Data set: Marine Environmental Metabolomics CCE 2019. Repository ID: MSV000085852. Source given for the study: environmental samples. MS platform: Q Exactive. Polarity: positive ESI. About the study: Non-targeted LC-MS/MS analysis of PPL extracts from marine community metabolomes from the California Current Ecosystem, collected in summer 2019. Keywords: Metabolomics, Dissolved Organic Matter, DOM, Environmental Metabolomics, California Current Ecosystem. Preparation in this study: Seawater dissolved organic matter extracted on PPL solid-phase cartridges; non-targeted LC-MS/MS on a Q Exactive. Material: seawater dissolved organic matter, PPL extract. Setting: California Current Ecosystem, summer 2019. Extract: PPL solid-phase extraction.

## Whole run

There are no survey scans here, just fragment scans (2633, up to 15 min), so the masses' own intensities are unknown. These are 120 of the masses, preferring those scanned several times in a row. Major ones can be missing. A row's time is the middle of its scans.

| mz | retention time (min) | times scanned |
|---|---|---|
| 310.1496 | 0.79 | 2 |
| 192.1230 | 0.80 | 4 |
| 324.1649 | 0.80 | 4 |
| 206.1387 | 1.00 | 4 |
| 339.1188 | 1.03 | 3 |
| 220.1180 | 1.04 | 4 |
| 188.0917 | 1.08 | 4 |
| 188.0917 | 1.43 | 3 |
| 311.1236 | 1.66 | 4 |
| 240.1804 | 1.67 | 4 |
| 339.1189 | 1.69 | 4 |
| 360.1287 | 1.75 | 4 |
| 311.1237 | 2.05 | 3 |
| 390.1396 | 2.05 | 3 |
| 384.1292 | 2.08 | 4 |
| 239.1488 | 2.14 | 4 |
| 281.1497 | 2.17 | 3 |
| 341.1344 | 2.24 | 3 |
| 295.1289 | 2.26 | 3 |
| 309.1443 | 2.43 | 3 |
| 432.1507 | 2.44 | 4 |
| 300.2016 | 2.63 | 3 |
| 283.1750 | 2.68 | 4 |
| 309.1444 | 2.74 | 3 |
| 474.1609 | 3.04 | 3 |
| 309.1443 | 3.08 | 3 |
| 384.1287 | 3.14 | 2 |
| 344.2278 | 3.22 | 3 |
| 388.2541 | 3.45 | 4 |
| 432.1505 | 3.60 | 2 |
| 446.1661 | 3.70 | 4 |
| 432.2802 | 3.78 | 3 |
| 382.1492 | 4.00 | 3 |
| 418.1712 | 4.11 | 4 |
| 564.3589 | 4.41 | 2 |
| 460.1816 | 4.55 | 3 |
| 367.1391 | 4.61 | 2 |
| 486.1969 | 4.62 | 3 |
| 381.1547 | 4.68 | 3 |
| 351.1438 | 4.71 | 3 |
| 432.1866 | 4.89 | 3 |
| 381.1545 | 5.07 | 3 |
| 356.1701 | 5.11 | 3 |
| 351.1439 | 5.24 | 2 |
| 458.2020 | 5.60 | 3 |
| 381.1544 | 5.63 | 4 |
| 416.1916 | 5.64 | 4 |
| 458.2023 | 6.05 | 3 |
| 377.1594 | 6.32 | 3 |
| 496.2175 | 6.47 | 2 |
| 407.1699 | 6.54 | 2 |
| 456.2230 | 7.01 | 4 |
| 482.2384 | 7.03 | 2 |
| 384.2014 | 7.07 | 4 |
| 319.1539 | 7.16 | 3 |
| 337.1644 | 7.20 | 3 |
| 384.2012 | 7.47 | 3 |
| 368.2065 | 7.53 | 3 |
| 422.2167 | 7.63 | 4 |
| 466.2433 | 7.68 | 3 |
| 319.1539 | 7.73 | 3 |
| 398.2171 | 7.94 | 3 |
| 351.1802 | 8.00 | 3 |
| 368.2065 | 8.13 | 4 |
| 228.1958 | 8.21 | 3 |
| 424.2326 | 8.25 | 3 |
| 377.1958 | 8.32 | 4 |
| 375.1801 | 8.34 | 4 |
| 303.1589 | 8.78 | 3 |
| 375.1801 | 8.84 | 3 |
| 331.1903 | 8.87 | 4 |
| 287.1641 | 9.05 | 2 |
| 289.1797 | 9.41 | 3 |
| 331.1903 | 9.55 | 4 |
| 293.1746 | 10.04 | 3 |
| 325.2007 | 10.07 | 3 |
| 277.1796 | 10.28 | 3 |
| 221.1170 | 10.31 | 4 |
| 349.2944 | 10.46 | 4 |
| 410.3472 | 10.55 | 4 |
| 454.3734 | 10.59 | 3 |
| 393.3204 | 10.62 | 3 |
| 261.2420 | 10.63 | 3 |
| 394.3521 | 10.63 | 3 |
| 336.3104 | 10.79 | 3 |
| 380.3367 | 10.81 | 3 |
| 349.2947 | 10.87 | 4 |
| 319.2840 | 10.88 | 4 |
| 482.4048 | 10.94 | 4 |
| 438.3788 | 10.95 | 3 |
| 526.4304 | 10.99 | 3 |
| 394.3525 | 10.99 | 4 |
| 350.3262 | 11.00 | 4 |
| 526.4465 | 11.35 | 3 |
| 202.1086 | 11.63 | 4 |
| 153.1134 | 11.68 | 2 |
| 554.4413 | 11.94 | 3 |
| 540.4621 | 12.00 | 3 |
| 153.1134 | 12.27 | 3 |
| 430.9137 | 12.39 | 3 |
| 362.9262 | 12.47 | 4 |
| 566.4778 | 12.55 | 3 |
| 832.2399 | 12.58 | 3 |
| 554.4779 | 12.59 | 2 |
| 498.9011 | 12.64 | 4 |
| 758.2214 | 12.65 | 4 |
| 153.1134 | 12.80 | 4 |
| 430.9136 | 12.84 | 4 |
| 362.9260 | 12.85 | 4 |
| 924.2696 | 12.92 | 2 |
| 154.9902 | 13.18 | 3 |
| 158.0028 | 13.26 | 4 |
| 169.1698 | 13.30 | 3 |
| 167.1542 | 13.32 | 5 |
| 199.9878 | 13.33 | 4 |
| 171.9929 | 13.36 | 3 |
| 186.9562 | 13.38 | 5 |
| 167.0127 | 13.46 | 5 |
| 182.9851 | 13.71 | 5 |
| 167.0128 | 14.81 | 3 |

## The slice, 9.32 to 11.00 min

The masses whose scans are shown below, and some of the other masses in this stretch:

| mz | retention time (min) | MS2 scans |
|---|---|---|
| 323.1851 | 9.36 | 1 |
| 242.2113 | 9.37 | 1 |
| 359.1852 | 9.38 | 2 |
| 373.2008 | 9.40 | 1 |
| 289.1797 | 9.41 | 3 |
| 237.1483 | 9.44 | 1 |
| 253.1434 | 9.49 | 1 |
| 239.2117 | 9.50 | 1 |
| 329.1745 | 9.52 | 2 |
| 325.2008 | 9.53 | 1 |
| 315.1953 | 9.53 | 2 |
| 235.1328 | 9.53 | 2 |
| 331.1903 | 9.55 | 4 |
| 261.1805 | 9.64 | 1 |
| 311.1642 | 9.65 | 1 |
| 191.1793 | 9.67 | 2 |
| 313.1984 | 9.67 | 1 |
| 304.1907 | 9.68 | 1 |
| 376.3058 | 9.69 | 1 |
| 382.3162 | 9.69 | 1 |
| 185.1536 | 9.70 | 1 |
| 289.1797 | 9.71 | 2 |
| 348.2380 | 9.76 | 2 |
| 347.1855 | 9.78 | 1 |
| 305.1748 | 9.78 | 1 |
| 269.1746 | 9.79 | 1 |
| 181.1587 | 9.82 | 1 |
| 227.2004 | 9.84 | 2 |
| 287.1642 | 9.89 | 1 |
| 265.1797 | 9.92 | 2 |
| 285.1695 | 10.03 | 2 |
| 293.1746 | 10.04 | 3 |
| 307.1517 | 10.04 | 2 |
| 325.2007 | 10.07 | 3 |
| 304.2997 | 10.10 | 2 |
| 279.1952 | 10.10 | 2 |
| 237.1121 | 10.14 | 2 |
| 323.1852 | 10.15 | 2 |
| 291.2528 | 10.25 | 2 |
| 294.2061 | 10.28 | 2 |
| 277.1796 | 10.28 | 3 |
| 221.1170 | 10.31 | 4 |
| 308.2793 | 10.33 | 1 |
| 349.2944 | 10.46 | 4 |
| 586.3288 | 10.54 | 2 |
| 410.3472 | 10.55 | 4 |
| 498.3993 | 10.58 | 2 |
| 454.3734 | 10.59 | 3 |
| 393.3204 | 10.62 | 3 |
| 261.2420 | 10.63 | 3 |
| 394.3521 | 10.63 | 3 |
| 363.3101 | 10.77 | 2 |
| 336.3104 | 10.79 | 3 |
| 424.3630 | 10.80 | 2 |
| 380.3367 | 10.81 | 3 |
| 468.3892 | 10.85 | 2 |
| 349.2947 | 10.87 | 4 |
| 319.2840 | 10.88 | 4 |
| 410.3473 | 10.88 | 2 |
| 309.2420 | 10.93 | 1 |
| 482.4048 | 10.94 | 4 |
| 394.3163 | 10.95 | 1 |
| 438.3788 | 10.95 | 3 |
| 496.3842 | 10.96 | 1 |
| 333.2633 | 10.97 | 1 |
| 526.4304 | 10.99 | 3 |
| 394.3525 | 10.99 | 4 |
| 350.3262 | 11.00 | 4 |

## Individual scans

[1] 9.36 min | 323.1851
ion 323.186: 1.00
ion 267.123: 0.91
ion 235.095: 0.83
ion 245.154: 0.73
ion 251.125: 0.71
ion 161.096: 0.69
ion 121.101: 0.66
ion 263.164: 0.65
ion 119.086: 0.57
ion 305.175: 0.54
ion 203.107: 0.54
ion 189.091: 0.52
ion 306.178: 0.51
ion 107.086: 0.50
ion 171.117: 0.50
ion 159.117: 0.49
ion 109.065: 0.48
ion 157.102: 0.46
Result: Likely formula C18H26O5 ([M+H]+, ion C18H27O5+).
Assigned peaks: 107.086 C8H11+; 109.065 C7H9O+; 119.086 C9H11+; 121.101 C9H13+; 157.102 C12H13+; 159.117 C12H15+; 161.096 C11H13O+; 171.117 C13H15+; 189.091 C12H13O2+; 203.107 C13H15O2+; 245.154 C16H21O2+ (loss of C2H6O3); 263.164 C16H23O3+ (loss of C2H4O2); 267.123 C14H19O5+ (loss of C4H8); 305.175 C18H25O4+ (loss of H2O); 323.186 C18H27O5+ precursor
Chance of each structure for C18H26O5 [M+H]+: CC=CCC1C(=O)OC2OC3(C)CCC4C(C)CCC1C24OO3, p=19%; Barbacenic acid, CC1(CC(=O)O)C(=O)CCC2(C)C1CCC1(O)C(=O)CCC12C, p=6%; CC(=O)OC1CC(C)C2CC3(O)C(=O)OC24C1C(C)(C)CC34C, p=3%; other, p=72%

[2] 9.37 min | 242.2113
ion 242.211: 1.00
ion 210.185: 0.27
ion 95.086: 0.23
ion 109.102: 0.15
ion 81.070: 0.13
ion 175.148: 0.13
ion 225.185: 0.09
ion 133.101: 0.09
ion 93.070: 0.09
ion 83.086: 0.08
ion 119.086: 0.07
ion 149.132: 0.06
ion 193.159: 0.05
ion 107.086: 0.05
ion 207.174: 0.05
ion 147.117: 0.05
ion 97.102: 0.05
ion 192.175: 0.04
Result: [M+H]+ of C14H27NO2; a weak lead is methyl (Z)-13-aminotridec-8-enoate, COC(=O)CCCCCCC=CCCCCN or something close to it.
Assigned peaks: 81.070 C6H9+; 83.086 C6H11+; 93.070 C7H9+; 95.086 C7H11+; 97.102 C7H13+; 107.086 C8H11+; 109.102 C8H13+; 119.086 C9H11+; 133.101 C10H13+; 147.117 C11H15+; 149.132 C11H17+; 175.148 C13H19+; 192.175 C13H22N+; 193.159 C13H21O+; 207.174 C14H23O+ (loss of H2O + NH3); 210.185 C13H24NO+ (loss of CH4O); 225.185 C14H25O2+ (loss of NH3); 242.211 C14H28NO2+ precursor

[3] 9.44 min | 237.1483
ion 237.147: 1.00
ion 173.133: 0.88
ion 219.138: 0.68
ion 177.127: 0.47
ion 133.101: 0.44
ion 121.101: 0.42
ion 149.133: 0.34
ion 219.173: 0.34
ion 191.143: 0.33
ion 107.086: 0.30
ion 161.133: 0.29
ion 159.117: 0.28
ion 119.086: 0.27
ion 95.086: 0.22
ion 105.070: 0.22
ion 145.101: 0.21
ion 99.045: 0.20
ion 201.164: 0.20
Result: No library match. No formula scored well. Mass differences fit H2O to 219.138, CH2O2 to 191.143, C2H4O2 to 177.127, CH2O2 + H2O to 173.133. Fragments with one fitting formula: 173.133 C13H17+, 161.133 C12H17+, 159.117 C12H15+, 149.133 C11H17+, 145.101 C11H13+, 133.101 C10H13+, 121.101 C9H13+, 119.086 C9H11+, 107.086 C8H11+, 105.070 C8H9+, 99.045 C5H7O2+, 95.086 C7H11+.

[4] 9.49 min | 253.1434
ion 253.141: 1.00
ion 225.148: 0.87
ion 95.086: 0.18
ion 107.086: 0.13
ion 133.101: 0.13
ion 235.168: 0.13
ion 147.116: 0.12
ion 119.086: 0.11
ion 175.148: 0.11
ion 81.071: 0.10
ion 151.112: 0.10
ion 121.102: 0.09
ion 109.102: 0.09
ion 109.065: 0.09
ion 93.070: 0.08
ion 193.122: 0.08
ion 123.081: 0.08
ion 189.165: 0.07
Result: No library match. No formula scored well. Mass differences fit C5H8O4 to 121.102, C6H10O4 to 107.086. Fragments with one fitting formula: 151.112 C10H15O+, 133.101 C10H13+, 123.081 C8H11O+, 121.102 C9H13+, 119.086 C9H11+, 109.102 C8H13+, 109.065 C7H9O+, 107.086 C8H11+, 95.086 C7H11+, 93.070 C7H9+, 81.071 C6H9+.

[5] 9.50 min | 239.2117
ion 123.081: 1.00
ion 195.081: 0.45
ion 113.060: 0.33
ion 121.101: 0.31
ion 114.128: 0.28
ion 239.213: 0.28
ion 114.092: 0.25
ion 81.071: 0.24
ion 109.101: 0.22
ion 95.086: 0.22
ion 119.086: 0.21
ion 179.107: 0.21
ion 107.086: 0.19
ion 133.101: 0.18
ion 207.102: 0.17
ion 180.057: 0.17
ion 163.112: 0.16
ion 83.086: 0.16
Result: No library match. No formula scored well. Fragments with one fitting formula: 123.081 C8H11O+, 121.101 C9H13+, 114.128 C7H16N+, 114.092 C6H12NO+, 109.101 C8H13+, 107.086 C8H11+, 95.086 C7H11+, 83.086 C6H11+, 81.071 C6H9+.

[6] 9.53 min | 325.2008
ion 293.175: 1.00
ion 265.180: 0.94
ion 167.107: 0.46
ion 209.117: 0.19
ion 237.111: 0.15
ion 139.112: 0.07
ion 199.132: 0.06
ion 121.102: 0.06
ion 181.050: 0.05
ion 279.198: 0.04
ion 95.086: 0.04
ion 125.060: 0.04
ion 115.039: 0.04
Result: Likely formula C18H28O5 ([M+H]+, ion C18H29O5+).
Assigned peaks: 95.086 C7H11+; 115.039 C5H7O3+; 121.102 C9H13+; 125.060 C7H9O2+; 139.112 C9H15O+; 167.107 C10H15O2+; 181.050 C9H9O4+; 209.117 C12H17O3+; 265.180 C16H25O3+ (loss of C2H4O2)

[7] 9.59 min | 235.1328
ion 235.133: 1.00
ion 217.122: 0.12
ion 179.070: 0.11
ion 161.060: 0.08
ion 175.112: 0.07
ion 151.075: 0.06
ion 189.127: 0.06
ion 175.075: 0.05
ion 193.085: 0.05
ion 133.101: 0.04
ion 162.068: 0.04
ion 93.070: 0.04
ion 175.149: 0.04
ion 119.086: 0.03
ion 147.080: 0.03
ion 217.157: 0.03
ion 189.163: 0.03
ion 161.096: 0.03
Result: Likely formula C14H18O3 ([M+H]+, ion C14H19O3+).
Assigned peaks: 93.070 C7H9+; 119.086 C9H11+; 133.101 C10H13+; 147.080 C10H11O+ (loss of C4H8O2); 151.075 C9H11O2+ (loss of C5H8O); 161.060 C10H9O2+ (loss of C4H10O); 161.096 C11H13O+ (loss of C3H6O2); 162.068 C10H10O2+•; 175.075 C11H11O2+ (loss of C3H8O); 175.112 C12H15O+ (loss of C2H4O2); 179.070 C10H11O3+ (loss of C4H8); 189.127 C13H17O+ (loss of CH2O2); 217.122 C14H17O2+ (loss of H2O); 235.133 C14H19O3+ precursor

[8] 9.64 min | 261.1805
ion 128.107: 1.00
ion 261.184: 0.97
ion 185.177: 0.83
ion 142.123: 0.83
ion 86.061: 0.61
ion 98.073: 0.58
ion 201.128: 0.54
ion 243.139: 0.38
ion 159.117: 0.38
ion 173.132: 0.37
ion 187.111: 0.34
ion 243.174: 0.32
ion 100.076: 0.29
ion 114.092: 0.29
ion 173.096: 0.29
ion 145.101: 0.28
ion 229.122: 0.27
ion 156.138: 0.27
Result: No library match. Formula candidates: C12H25N2O4+ 0.21. Fragments with one fitting formula: 142.123 C8H16NO+, 128.107 C7H14NO+, 114.092 C6H12NO+, 100.076 C5H10NO+, 86.061 C4H8NO+.

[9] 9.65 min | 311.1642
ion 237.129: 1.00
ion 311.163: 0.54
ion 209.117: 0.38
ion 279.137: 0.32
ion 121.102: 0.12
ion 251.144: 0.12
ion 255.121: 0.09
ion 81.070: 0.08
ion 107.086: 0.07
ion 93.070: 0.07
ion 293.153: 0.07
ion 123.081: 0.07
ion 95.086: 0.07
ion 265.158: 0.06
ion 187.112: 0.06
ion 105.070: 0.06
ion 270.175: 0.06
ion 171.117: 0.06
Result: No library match. No formula scored well. Mass differences fit C2H4O2 to 251.144. Fragments with one fitting formula: 123.081 C8H11O+, 121.102 C9H13+, 107.086 C8H11+, 105.070 C8H9+, 95.086 C7H11+, 93.070 C7H9+, 81.070 C6H9+.

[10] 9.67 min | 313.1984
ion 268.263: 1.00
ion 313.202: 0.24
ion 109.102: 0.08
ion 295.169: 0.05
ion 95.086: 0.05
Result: Composition C15H30NaO5+; not identified further. Another ion of the same compound would help confirm this. Some main peaks are unassigned, so the spectrum may be mixed.

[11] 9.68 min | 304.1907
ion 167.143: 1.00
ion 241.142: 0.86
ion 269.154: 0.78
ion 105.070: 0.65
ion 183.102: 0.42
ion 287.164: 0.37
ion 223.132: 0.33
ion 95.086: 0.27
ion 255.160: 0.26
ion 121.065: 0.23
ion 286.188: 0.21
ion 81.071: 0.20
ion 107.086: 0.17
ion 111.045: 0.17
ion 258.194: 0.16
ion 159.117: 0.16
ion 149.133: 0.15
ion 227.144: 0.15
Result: Likely formula C18H22O3 ([M+NH4]+, ion C18H26NO3+).
Assigned peaks: 81.071 C6H9+; 95.086 C7H11+; 105.070 C8H9+; 107.086 C8H11+; 111.045 C6H7O2+; 121.065 C8H9O+; 149.133 C11H17+; 159.117 C12H15+; 167.143 C11H19O+; 183.102 C10H15O3+; 227.144 C16H19O+ (loss of C2H7NO2); 269.154 C18H21O2+ (loss of H2O + NH3); 287.164 C18H23O3+ (loss of NH3)

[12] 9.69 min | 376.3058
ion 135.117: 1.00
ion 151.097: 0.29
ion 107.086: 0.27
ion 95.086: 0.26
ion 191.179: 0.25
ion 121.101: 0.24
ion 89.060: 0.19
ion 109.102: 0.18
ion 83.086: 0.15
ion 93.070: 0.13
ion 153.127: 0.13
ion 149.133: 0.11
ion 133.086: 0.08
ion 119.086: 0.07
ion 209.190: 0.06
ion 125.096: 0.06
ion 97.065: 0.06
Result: Likely formula C20H38O5 ([M+NH4]+, ion C20H42NO5+).
Assigned peaks: 83.086 C6H11+; 93.070 C7H9+; 95.086 C7H11+; 97.065 C6H9O+; 107.086 C8H11+; 109.102 C8H13+; 119.086 C9H11+; 121.101 C9H13+; 125.096 C8H13O+; 135.117 C10H15+; 149.133 C11H17+; 151.097 C6H15O4+; 153.127 C10H17O+; 191.179 C14H23+

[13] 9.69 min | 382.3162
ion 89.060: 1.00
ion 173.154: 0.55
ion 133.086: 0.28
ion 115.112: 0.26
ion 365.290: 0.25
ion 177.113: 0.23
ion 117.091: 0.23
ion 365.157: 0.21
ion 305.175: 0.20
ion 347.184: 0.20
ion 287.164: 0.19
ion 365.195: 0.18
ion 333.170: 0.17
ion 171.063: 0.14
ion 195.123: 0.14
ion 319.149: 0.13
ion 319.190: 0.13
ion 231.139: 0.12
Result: Tentative composition C19H44NO6+.
Assigned peaks: 89.060 C4H9O2+; 115.112 C7H15O+; 117.091 C6H13O2+; 133.086 C6H13O3+; 173.154 C10H21O2+; 177.113 C8H17O4+; 195.123 C8H19O5+

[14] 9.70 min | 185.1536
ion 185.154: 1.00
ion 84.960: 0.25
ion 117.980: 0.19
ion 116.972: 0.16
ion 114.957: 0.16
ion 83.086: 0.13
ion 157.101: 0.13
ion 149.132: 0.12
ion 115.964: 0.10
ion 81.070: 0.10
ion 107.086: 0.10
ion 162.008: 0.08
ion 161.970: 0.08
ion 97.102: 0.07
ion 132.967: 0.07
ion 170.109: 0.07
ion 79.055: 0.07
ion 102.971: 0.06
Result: Likely formula C11H20O2 ([M+H]+, ion C11H21O2+).

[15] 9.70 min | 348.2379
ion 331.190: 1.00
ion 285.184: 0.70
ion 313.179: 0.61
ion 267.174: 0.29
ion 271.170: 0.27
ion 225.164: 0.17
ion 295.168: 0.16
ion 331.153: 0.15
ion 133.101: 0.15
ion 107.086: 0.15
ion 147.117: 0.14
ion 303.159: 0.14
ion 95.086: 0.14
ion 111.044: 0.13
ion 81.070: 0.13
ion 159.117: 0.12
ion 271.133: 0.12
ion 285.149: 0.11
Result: Composition C17H34NO6+; not identified further. A better scan would help confirm this. Some main peaks are unassigned, so the spectrum may be mixed.

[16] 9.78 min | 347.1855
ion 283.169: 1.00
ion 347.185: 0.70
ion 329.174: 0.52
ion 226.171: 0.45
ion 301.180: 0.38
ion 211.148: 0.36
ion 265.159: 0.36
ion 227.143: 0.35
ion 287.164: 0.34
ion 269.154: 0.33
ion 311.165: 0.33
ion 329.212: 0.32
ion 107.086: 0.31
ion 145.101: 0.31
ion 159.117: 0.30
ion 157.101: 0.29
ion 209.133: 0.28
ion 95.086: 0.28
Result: Composition C20H27O5+; not identified further.
Assigned peaks: 95.086 C7H11+; 107.086 C8H11+; 145.101 C11H13+; 157.101 C12H13+; 159.117 C12H15+; 209.133 C16H17+; 211.148 C16H19+; 226.171 C17H22+•; 269.154 C18H21O2+ (loss of C2H6O3); 283.169 C19H23O2+ (loss of CH2O2 + H2O); 287.164 C18H23O3+ (loss of C2H4O2); 301.180 C19H25O3+ (loss of CH2O2); 311.165 C20H23O3+ (loss of 2 H2O); 347.185 C20H27O5+ precursor

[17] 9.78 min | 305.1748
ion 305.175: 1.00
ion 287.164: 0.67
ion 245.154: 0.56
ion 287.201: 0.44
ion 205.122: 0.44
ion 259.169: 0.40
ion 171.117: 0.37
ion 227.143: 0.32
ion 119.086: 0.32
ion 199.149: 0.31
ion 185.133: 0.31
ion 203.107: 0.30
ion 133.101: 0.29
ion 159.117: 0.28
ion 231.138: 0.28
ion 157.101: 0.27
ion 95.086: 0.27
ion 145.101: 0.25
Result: Composition C18H25O4+; not identified further.
Assigned peaks: 95.086 C7H11+; 119.086 C9H11+; 133.101 C10H13+; 145.101 C11H13+; 157.101 C12H13+; 159.117 C12H15+; 171.117 C13H15+; 185.133 C14H17+; 199.149 C15H19+; 203.107 C13H15O2+; 205.122 C13H17O2+; 231.138 C15H19O2+ (loss of C3H6O2); 245.154 C16H21O2+ (loss of C2H4O2); 287.164 C18H23O3+ (loss of H2O); 305.175 C18H25O4+ precursor

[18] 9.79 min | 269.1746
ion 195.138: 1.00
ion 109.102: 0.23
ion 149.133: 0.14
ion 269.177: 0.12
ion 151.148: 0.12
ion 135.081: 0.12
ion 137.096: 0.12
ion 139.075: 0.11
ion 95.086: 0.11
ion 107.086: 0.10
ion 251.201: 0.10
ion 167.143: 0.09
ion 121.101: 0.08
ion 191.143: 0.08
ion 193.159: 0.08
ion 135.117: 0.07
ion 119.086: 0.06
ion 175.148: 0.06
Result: Likely formula C15H24O4 ([M+H]+, ion C15H25O4+).
Assigned peaks: 95.086 C7H11+; 107.086 C8H11+; 109.102 C8H13+; 119.086 C9H11+; 121.101 C9H13+; 135.081 C9H11O+; 135.117 C10H15+; 137.096 C9H13O+; 139.075 C8H11O2+; 149.133 C11H17+; 151.148 C11H19+; 167.143 C11H19O+; 175.148 C13H19+ (loss of C2H6O4); 191.143 C13H19O+ (loss of C2H6O3); 193.159 C13H21O+ (loss of C2H4O3); 195.138 C12H19O2+ (loss of C3H6O2); 269.177 C15H25O4+ precursor

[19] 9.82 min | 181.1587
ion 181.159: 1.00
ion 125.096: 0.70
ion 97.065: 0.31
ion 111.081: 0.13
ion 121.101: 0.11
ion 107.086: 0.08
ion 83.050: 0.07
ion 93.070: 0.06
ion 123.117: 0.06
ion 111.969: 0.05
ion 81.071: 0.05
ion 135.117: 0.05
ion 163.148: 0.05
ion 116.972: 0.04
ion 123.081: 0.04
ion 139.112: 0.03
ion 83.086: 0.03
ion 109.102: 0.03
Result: Composition C12H21O+; not identified further. May be an in-source fragment.
Assigned peaks: 81.071 C6H9+; 83.050 C5H7O+ (loss of C7H14); 83.086 C6H11+ (loss of C6H10O); 93.070 C7H9+ (loss of C5H12O); 97.065 C6H9O+ (loss of C6H12); 107.086 C8H11+ (loss of C4H10O); 109.102 C8H13+ (loss of C4H8O); 111.081 C7H11O+ (loss of C5H10); 121.101 C9H13+ (loss of C3H8O); 123.081 C8H11O+ (loss of C4H10); 123.117 C9H15+ (loss of C3H6O); 125.096 C8H13O+ (loss of C4H8); 135.117 C10H15+ (loss of C2H6O); 139.112 C9H15O+ (loss of C3H6); 163.148 C12H19+ (loss of H2O); 181.159 C12H21O+ precursor

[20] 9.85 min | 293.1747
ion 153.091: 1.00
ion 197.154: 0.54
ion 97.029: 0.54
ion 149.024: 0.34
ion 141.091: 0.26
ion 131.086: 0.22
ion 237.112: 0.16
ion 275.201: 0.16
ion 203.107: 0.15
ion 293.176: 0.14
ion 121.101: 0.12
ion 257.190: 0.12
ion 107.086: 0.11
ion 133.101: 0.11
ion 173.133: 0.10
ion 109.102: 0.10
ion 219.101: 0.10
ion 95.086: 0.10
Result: Composition C17H25O4+; not identified further.
Assigned peaks: 95.086 C7H11+; 97.029 C5H5O2+; 107.086 C8H11+; 109.102 C8H13+; 121.101 C9H13+; 131.086 C10H11+; 133.101 C10H13+; 141.091 C8H13O2+; 149.024 C8H5O3+; 153.091 C9H13O2+; 173.133 C13H17+; 197.154 C12H21O2+ (loss of C5H4O2); 203.107 C13H15O2+ (loss of C4H10O2); 293.176 C17H25O4+ precursor

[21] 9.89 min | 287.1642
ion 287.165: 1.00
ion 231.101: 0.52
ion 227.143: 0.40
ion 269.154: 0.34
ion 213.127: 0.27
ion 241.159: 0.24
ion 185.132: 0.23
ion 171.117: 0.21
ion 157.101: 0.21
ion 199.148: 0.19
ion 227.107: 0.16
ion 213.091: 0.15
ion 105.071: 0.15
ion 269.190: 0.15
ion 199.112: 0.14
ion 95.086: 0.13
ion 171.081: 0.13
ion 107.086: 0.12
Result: Composition C18H23O3+; not identified further.
Assigned peaks: 95.086 C7H11+; 105.071 C8H9+; 107.086 C8H11+; 157.101 C12H13+; 171.081 C12H11O+; 171.117 C13H15+; 185.132 C14H17+; 199.112 C14H15O+ (loss of C4H8O2); 199.148 C15H19+ (loss of C3H4O3); 213.127 C15H17O+ (loss of C3H6O2); 227.107 C15H15O2+ (loss of C3H8O); 231.101 C14H15O3+ (loss of C4H8); 241.159 C17H21O+ (loss of CH2O2); 269.154 C18H21O2+ (loss of H2O); 287.165 C18H23O3+ precursor

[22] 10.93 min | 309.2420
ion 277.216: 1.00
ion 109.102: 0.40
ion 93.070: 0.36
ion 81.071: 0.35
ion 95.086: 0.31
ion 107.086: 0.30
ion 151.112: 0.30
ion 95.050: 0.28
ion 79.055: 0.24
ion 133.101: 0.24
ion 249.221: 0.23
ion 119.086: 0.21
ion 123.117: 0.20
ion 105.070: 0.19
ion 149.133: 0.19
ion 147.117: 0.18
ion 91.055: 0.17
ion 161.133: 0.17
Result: Composition C19H33O3+; not identified further.
Assigned peaks: 79.055 C6H7+; 81.071 C6H9+; 91.055 C7H7+; 93.070 C7H9+; 95.050 C6H7O+; 95.086 C7H11+; 105.070 C8H9+; 107.086 C8H11+; 109.102 C8H13+; 119.086 C9H11+; 123.117 C9H15+; 133.101 C10H13+; 147.117 C11H15+; 149.133 C11H17+; 151.112 C10H15O+; 161.133 C12H17+; 249.221 C17H29O+ (loss of C2H4O2); 277.216 C18H29O2+ (loss of CH4O)

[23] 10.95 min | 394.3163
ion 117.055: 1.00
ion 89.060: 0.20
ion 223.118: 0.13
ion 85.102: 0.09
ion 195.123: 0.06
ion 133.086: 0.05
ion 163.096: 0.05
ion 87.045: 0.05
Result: Likely formula C20H40O6 ([M+NH4]+, ion C20H44NO6+). Likely class: Carboxylic acids and derivatives.
Assigned peaks: 85.102 C6H13+; 87.045 C4H7O2+; 89.060 C4H9O2+; 117.055 C5H9O3+; 133.086 C6H13O3+; 163.096 C7H15O4+; 195.123 C8H19O5+; 223.118 C9H19O6+
Chance of each structure for C20H40O6 [M+NH4]+: CCCCCCCCCCCOCCOCCOCCOCC(=O)OC (in silico), p=12%; other, p=88%

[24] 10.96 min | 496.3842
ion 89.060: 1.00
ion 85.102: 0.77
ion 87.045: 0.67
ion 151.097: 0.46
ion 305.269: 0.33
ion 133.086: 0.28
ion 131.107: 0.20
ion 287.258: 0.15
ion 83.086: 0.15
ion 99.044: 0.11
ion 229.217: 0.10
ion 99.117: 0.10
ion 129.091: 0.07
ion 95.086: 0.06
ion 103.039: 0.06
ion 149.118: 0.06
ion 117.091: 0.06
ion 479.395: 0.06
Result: Likely formula C25H50O8 ([M+NH4]+, ion C25H54NO8+).
Assigned peaks: 83.086 C6H11+; 85.102 C6H13+; 87.045 C4H7O2+; 89.060 C4H9O2+; 95.086 C7H11+; 99.044 C5H7O2+; 99.117 C7H15+; 103.039 C4H7O3+; 117.091 C6H13O2+; 129.091 C7H13O2+; 131.107 C7H15O2+; 133.086 C6H13O3+; 149.118 C7H17O3+; 151.097 C6H15O4+; 229.217 C14H29O2+; 287.258 C17H35O3+; 305.269 C17H37O4+

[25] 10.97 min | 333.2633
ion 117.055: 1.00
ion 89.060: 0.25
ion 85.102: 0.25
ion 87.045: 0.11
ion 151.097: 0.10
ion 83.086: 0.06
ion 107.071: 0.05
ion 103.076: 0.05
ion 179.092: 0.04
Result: Likely formula C18H36O5 ([M+H]+, ion C18H37O5+).
Assigned peaks: 83.086 C6H11+; 85.102 C6H13+; 87.045 C4H7O2+; 103.076 C5H11O2+; 107.071 C4H11O3+; 117.055 C5H9O3+; 151.097 C6H15O4+; 179.092 C7H15O5+

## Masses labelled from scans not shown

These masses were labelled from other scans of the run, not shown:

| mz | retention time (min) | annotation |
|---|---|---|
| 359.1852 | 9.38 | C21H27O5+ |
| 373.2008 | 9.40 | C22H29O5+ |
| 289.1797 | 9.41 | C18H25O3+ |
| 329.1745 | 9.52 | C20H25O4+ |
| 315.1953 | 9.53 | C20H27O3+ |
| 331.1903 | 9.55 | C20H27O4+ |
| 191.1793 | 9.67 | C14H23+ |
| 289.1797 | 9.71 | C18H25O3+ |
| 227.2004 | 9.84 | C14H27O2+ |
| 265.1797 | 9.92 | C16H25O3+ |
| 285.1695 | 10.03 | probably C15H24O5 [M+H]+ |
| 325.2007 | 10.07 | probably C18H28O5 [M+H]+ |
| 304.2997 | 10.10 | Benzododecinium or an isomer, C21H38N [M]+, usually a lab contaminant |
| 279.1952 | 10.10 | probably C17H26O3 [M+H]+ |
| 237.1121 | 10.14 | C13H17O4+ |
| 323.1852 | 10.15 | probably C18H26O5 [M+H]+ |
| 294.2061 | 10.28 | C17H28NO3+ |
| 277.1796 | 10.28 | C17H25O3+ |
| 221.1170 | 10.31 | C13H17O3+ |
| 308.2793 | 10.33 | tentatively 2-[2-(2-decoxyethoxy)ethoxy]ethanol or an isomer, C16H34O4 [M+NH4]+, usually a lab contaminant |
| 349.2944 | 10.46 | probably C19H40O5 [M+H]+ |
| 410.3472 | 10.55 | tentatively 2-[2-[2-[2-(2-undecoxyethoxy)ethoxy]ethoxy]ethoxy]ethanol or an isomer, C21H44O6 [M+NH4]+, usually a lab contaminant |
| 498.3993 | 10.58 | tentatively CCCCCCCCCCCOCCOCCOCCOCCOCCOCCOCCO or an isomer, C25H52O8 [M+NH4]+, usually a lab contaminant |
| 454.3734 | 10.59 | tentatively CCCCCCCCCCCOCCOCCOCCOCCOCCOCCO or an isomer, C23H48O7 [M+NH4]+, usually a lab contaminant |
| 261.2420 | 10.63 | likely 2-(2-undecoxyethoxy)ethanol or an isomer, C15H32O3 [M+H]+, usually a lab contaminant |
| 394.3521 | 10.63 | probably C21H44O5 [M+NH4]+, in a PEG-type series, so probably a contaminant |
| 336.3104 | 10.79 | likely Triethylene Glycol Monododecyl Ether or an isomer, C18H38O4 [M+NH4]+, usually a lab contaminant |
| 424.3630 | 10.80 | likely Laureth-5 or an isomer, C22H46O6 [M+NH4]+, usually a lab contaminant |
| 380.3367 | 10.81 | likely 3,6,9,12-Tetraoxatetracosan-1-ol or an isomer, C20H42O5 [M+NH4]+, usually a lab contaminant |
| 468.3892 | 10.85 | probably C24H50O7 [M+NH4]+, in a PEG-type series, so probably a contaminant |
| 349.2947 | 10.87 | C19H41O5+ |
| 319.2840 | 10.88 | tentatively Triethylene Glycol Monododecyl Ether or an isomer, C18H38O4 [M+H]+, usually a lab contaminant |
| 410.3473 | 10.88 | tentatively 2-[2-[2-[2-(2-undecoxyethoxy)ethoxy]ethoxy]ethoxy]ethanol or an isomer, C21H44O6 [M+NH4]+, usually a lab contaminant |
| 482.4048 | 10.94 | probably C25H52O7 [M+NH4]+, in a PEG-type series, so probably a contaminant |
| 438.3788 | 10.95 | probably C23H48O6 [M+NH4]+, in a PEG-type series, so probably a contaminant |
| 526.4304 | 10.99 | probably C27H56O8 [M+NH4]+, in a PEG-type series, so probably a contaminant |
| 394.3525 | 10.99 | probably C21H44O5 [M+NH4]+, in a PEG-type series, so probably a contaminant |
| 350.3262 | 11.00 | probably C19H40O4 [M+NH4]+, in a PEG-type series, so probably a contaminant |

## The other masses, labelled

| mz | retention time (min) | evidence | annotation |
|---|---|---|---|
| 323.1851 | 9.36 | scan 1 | probably C18H26O5 [M+H]+ |
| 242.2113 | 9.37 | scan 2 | tentatively methyl (Z)-13-aminotridec-8-enoate or an isomer, C14H27NO2 [M+H]+ |
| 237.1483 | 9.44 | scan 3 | unlabelled |
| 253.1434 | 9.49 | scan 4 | unlabelled |
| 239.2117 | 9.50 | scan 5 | unlabelled |
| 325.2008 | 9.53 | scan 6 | probably C18H28O5 [M+H]+ |
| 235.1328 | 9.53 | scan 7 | probably C14H18O3 [M+H]+ |
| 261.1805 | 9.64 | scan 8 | unlabelled |
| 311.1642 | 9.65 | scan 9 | unlabelled |
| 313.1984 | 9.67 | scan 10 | probably C15H30NaO5+ (the spectrum may be mixed) |
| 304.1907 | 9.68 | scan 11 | probably C18H22O3 [M+NH4]+ |
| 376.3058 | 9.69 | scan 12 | probably C20H38O5 [M+NH4]+ |
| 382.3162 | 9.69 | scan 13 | tentatively C19H44NO6+, in a PEG-type series, so probably a contaminant |
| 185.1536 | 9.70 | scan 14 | probably C11H20O2 [M+H]+ |
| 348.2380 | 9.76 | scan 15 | probably C17H34NO6+ (the spectrum may be mixed) |
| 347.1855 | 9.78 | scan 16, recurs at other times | C20H27O5+ (perhaps background, or a peak's tail) |
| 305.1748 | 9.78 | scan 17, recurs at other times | C18H25O4+ (perhaps background, or a peak's tail) |
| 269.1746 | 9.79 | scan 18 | probably C15H24O4 [M+H]+ |
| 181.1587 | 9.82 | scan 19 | C12H21O+ |
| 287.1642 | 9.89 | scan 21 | C18H23O3+ |
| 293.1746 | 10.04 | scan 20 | C17H25O4+ |
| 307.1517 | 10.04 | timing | probably [M+Na]+ of the molecule that gives 285.1695 (C15H24O5) |
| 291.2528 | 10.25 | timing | probably [M+H]+ of the molecule that gives 308.2793 (tentatively 2-[2-(2-decoxyethoxy)ethoxy]ethanol or an isomer), usually a lab contaminant |
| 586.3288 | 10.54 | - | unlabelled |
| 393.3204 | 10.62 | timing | probably [M+H]+ of the molecule that gives 410.3472 (C21H44O6), usually a lab contaminant |
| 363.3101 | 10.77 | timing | probably [M+H]+ of the molecule that gives 380.3367 (likely 3,6,9,12-Tetraoxatetracosan-1-ol or an isomer), usually a lab contaminant |
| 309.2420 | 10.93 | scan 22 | C19H33O3+ |
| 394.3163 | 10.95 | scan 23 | probably C20H40O6 [M+NH4]+ |
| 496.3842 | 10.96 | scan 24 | probably C25H50O8 [M+NH4]+ |
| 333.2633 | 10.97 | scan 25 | probably C18H36O5 [M+H]+ |

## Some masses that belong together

- At 10.03 min, 2 masses probably come from one molecule, C15H24O5: 285.1695 [M+H]+ and 307.1517 [M+Na]+.
- At 10.33 min, 2 masses probably come from one molecule, tentatively 2-[2-(2-decoxyethoxy)ethoxy]ethanol or an isomer (C16H34O4), usually a lab contaminant: 308.2793 [M+NH4]+ and 291.2528 [M+H]+.
- At 10.55 min, 2 masses probably come from one molecule, tentatively 2-[2-[2-[2-(2-undecoxyethoxy)ethoxy]ethoxy]ethoxy]ethanol or an isomer (C21H44O6), usually a lab contaminant: 410.3472 [M+NH4]+ and 393.3204 [M+H]+.
- At 10.81 min, 2 masses probably come from one molecule, likely 3,6,9,12-Tetraoxatetracosan-1-ol or an isomer (C20H42O5), usually a lab contaminant: 380.3367 [M+NH4]+ and 363.3101 [M+H]+.